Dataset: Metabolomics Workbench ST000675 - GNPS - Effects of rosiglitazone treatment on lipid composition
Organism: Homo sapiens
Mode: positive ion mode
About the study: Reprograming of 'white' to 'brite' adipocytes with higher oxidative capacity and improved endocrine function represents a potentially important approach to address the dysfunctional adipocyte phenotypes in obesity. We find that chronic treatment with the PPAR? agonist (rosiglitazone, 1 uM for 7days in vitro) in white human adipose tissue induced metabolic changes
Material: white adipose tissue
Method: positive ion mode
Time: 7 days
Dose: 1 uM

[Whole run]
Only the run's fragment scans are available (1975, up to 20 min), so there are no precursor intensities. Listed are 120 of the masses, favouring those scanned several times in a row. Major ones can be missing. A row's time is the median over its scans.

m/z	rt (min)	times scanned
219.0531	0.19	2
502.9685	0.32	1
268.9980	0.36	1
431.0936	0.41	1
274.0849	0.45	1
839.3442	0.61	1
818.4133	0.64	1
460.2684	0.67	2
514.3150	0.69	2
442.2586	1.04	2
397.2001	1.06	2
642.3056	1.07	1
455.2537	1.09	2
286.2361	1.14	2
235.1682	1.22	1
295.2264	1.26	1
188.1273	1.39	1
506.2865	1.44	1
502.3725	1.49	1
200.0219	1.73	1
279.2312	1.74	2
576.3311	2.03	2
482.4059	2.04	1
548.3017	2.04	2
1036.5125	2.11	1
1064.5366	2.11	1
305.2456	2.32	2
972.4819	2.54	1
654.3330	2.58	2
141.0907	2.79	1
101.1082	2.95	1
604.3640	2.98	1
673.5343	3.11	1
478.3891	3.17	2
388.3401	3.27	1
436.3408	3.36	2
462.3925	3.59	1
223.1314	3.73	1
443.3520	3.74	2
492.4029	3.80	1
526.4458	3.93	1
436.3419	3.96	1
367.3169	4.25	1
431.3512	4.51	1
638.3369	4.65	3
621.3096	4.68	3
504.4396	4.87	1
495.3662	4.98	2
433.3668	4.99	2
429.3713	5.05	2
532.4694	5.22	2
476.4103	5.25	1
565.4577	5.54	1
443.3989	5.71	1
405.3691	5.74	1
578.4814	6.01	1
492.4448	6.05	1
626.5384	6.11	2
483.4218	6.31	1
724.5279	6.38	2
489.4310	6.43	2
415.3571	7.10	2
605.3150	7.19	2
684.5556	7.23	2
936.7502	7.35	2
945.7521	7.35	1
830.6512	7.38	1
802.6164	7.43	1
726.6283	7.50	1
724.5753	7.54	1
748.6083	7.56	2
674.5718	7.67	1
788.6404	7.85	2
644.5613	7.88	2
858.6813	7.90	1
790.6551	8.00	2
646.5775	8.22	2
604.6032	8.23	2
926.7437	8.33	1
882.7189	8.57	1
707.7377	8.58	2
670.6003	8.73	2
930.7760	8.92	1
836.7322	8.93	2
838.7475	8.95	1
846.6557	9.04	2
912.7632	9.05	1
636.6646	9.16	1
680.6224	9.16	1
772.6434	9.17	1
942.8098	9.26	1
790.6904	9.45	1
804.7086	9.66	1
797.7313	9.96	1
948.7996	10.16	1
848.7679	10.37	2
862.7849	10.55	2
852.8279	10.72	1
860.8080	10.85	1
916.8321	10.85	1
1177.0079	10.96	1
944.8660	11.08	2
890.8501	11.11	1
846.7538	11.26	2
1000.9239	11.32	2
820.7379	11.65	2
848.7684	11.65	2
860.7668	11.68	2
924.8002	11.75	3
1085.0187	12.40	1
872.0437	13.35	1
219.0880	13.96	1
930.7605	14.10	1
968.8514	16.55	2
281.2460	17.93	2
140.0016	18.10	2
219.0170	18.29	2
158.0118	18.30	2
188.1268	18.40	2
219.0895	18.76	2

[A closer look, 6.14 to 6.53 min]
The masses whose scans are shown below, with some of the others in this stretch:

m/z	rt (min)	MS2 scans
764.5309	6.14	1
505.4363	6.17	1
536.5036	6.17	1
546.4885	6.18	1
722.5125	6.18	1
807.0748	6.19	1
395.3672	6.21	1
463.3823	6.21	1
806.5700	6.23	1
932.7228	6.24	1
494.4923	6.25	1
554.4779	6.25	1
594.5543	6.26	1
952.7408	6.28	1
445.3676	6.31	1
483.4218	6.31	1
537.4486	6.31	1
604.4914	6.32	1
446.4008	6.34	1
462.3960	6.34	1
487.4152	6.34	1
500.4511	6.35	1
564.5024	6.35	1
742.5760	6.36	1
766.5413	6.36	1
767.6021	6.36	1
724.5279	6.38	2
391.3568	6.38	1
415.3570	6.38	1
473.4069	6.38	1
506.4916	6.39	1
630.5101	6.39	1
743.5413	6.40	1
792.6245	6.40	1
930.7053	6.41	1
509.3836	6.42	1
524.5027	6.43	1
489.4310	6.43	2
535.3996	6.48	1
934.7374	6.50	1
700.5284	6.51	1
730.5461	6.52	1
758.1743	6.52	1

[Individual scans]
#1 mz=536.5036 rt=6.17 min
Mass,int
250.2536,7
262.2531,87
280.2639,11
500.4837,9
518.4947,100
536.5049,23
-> C34H66NO3+; most likely C34H65NO3 as [M+H]+. No structure assigned.
Peaks:
- 250.2536: C17H32N+
- 262.2531: C18H32N+
- 280.2639: C18H34NO+
- 500.4837: C34H62NO+
- 518.4947: C34H64NO2+
- 536.5049: precursor

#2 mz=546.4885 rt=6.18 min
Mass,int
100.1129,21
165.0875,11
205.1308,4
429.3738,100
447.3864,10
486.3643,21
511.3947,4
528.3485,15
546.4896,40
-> Tentative formulas, best first: C35H64NO3+, score 0.66. The first would be C35H63NO3 as [M+H]+. If C35H64NO3+: assigned product ions: 429.3738 C29H49O2+, 100.1129 C6H14N+.

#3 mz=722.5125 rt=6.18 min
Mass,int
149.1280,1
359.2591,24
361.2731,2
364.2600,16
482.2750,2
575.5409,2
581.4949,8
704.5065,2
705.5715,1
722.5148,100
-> C41H73NO7P+; most likely C41H72NO7P as [M+H]+. No structure assigned. Class: Glycerophospholipids.
Peaks:
- 359.2591: C23H35O3+
- 361.2731: C23H37O3+
- 364.2600: C18H39NO4P+
- 575.5409: C38H71O3+
- 581.4949: C39H65O3+
- 704.5065: C41H71NO6P+
- 722.5148: precursor

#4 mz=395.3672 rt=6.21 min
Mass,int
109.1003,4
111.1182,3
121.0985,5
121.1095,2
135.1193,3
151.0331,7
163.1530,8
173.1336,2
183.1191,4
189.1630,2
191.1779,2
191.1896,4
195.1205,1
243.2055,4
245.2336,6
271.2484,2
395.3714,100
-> By mass alone: 173.1336 C13H17+, 111.1182 C8H15+.

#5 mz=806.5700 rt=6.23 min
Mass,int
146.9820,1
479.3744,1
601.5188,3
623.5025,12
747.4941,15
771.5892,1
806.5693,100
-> Probably PC 36:3, C44H82NO8P, as [M+Na]+.
Peaks:
- 146.9820: C2H5NaO4P+
- 747.4941: C41H73NaO8P+
- 806.5693: precursor

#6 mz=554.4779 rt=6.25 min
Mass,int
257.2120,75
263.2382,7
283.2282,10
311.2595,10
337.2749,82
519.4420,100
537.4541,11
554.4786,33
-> diacylglycerol; DG 12:0_18:2; C33H60O5; [M+NH4]+.
Peaks:
- 257.2120: C15H29O3+
- 263.2382: C18H31O+
- 283.2282: C17H31O3+
- 311.2595: C19H35O3+
- 337.2749: C21H37O3+
- 519.4420: C33H59O4+
- 537.4541: C33H61O5+
- 554.4786: precursor

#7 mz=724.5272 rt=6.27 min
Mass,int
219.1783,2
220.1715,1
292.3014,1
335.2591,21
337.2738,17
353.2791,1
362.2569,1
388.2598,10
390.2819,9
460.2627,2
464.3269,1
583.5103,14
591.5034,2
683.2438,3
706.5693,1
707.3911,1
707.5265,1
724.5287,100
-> C41H75NO7P+; most likely C41H74NO7P as [M+H]+. No structure assigned. Class: Glycerophospholipids.
Peaks:
- 220.1715: C14H22NO+
- 292.3014: C20H38N+
- 335.2591: C21H35O3+
- 337.2738: C21H37O3+
- 353.2791: C18H42O4P+
- 388.2598: C20H39NO4P+
- 390.2819: C27H36NO+
- 583.5103: C39H67O3+
- 724.5287: precursor

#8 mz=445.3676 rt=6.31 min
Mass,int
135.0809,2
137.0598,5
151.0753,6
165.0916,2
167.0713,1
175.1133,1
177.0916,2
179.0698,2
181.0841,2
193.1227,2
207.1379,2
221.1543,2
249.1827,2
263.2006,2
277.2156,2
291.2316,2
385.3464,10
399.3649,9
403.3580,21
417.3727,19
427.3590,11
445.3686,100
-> Composition C29H49O3+; not identified further. Class: Prenol lipids.
Peaks:
- 135.0809: C9H11O+
- 137.0598: C8H9O2+
- 151.0753: C9H11O2+
- 165.0916: C10H13O2+
- 167.0713: C9H11O3+
- 175.1133: C12H15O+
- 177.0916: C11H13O2+
- 179.0698: C10H11O3+
- 193.1227: C12H17O2+
- 207.1379: C13H19O2+
- 221.1543: C14H21O2+
- 263.2006: C17H27O2+
- 277.2156: C18H29O2+
- 291.2316: C19H31O2+
- 385.3464: C27H45O+
- 399.3649: C28H47O+
- 403.3580: C27H47O2+
- 417.3727: C28H49O2+
- 427.3590: C29H47O2+
- 445.3686: precursor

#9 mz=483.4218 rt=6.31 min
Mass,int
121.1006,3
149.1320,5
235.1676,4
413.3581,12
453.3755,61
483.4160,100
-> Tentative formulas, best first: C33H55O2+, score 0.40.

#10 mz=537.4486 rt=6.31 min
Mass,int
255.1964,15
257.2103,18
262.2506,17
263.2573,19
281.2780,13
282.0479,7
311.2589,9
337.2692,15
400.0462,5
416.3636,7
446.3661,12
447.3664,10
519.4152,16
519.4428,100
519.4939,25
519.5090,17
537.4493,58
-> Elutes with scan 6, and together they fit one molecule, C33H60O5, as [M+NH4]+ there and [M+H]+ here. So this ion is probably C33H61O5+.

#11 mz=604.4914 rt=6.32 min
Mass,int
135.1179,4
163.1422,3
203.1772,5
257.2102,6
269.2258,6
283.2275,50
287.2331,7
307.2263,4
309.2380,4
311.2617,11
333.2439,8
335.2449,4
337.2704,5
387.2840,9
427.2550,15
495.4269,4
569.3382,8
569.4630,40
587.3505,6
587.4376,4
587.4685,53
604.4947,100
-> Composition C37H66NO5+; not identified further.
Peaks:
- 135.1179: C10H15+
- 257.2102: C15H29O3+
- 269.2258: C20H29+
- 283.2275: C17H31O3+
- 307.2263: C19H31O3+
- 333.2439: C21H33O3+
- 587.4685: C37H63O5+
- 604.4947: precursor

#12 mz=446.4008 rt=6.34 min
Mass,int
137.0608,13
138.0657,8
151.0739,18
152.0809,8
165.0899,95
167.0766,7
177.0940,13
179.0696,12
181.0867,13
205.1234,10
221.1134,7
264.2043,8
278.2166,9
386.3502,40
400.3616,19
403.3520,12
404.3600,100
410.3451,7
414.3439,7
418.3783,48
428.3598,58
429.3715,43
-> Neutral losses: C2H6O to 400.3616.

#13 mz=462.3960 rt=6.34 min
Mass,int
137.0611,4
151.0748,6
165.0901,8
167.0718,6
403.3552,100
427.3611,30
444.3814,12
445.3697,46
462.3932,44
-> Composition C29H52NO3+; not identified further.
Peaks:
- 137.0611: C8H9O2+
- 151.0748: C9H11O2+
- 165.0901: C10H13O2+
- 167.0718: C9H11O3+
- 403.3552: C27H47O2+
- 427.3611: C29H47O2+
- 444.3814: C29H50NO2+
- 445.3697: C29H49O3+
- 462.3932: precursor

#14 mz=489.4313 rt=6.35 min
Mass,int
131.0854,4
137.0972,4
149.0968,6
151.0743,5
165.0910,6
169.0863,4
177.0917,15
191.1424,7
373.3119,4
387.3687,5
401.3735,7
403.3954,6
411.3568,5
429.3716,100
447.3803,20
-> Tentative formulas, best first: C32H57O3+, score 0.72. The first would be C32H56O3 as [M+H]+. If C32H57O3+: peaks explained: 447.3803 C29H51O3+, 429.3716 C29H49O2+, 403.3954 C28H51O+, 373.3119 C25H41O2+, 191.1424 C13H19O+, 177.0917 C11H13O2+, 169.0863 C9H13O3+, 165.0910 C10H13O2+, 151.0743 C9H11O2+, 149.0968 C10H13O+, 137.0972 C9H13O+, 131.0854 C10H11+.

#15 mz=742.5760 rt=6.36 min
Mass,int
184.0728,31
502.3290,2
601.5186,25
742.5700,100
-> Level 3: PC O-34:3 | C42H80NO7P | [M+H]+.
Peaks:
- 184.0728: C5H15NO4P+
- 502.3290: C26H49NO6P+
- 601.5186: C39H69O4+
- 742.5700: precursor

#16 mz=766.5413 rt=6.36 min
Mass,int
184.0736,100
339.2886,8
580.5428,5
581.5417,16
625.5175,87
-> Composition C43H77NO8P+; not identified further.
Peaks:
- 184.0736: C5H15NO4P+
- 339.2886: C21H39O3+

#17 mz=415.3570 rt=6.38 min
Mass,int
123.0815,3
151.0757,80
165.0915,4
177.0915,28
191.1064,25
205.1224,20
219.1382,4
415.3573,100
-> Composition C28H47O2+; not identified further.
Peaks:
- 123.0815: C8H11O+
- 151.0757: C9H11O2+
- 165.0915: C10H13O2+
- 177.0915: C11H13O2+
- 191.1064: C12H15O2+
- 205.1224: C13H17O2+
- 219.1382: C14H19O2+
- 415.3573: precursor

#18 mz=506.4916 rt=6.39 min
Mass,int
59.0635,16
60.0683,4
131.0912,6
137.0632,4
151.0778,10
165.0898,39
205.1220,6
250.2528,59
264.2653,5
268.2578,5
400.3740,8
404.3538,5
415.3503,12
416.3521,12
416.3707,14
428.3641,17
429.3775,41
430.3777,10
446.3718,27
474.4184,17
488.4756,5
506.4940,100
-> Ion formula probably C33H64NO2+.

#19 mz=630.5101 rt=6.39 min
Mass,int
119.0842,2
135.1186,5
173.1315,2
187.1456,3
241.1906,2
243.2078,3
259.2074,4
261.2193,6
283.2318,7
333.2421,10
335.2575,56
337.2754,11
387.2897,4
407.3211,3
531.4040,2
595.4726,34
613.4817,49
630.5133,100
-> DG 18:3_18:3, C39H64O5, [M+NH4]+; diacylglycerol by its class-specific fragments.
Peaks:
- 173.1315: C13H17+
- 259.2074: C18H27O+
- 333.2421: C21H33O3+
- 335.2575: C21H35O3+
- 337.2754: C21H37O3+
- 387.2897: C25H39O3+
- 531.4040: C33H55O5+
- 595.4726: C39H63O4+
- 613.4817: C39H65O5+
- 630.5133: precursor

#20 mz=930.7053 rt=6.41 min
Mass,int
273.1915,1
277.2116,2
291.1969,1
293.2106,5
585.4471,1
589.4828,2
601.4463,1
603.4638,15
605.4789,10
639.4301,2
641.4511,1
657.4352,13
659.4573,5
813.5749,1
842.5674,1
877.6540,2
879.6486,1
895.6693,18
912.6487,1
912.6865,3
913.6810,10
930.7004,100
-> Neutral losses: NH3 to 913.6810, H2O + NH3 to 895.6693.

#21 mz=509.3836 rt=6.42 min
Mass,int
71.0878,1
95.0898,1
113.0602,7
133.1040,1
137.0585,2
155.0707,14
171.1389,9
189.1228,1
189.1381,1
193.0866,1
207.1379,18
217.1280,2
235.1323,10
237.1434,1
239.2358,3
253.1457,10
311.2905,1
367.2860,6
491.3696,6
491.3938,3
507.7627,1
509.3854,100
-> C30H53O6+; most likely C30H52O6 as [M+H]+. No structure assigned.
Peaks:
- 113.0602: C6H9O2+
- 155.0707: C8H11O3+
- 171.1389: C10H19O2+
- 193.0866: C11H13O3+
- 207.1379: C13H19O2+
- 235.1323: C14H19O3+
- 239.2358: C16H31O+
- 253.1457: C14H21O4+
- 367.2860: C22H39O4+
- 509.3854: precursor

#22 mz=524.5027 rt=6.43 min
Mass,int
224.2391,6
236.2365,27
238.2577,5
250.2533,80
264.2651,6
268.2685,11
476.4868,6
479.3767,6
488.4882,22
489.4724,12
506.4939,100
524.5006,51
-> Tentatively the lipid Cer 33:1;O2 (C33H65NO3, [M+H]+).
Peaks:
- 224.2391: C15H30N+
- 236.2365: C16H30N+
- 250.2533: C17H32N+
- 476.4868: C32H62NO+
- 506.4939: C33H64NO2+
- 524.5006: precursor

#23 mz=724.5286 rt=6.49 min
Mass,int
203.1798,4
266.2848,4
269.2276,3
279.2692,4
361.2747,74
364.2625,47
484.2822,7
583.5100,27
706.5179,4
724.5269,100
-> Tentatively the lipid PE O-36:5 (C41H74NO7P, [M+H]+).
Peaks:
- 203.1798: C15H23+
- 266.2848: C18H36N+
- 269.2276: C20H29+
- 279.2692: C19H35O+
- 361.2747: C23H37O3+
- 484.2822: C25H43NO6P+
- 583.5100: C39H67O3+
- 706.5179: C41H73NO6P+
- 724.5269: precursor

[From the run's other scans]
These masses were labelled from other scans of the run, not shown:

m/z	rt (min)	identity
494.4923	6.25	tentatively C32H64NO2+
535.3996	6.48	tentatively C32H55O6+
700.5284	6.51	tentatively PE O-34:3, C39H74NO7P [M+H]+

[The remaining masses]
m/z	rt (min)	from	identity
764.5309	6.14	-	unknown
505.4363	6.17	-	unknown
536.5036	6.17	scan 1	probably C34H65NO3 [M+H]+
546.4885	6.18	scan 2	unknown
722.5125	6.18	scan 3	probably C41H72NO7P [M+H]+
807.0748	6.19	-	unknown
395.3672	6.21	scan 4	unknown
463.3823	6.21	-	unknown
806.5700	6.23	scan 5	likely PC 36:3, C44H82NO8P [M+Na]+
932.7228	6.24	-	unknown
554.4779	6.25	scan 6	DG 12:0_18:2, C33H60O5 [M+NH4]+
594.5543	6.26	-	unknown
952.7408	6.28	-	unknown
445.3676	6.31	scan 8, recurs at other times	C29H49O3+ (perhaps background, or a peak's tail)
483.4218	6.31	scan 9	unknown
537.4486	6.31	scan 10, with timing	probably [M+H]+ of the molecule that gives 554.4779 (DG 12:0_18:2)
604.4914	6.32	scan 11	C37H66NO5+
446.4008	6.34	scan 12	unknown
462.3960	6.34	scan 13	C29H52NO3+
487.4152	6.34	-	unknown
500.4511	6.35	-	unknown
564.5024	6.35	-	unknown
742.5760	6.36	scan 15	PC O-34:3, C42H80NO7P [M+H]+
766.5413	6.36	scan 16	C43H77NO8P+
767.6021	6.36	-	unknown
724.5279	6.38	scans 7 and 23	tentatively PE O-36:5, C41H74NO7P [M+H]+
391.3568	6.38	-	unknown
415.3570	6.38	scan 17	C28H47O2+
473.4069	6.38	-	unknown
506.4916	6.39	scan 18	tentatively C33H64NO2+
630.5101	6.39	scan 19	DG 18:3_18:3, C39H64O5 [M+NH4]+
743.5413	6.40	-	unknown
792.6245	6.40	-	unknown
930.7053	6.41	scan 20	unknown
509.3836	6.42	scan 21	probably C30H52O6 [M+H]+
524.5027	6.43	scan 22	tentatively Cer 33:1;O2, C33H65NO3 [M+H]+
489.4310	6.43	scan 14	unknown
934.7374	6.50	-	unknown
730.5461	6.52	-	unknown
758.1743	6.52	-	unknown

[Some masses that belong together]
- At 6.25 min, 2 masses probably come from one molecule, DG 12:0_18:2 (C33H60O5): 554.4779 [M+NH4]+ and 537.4486 [M+H]+.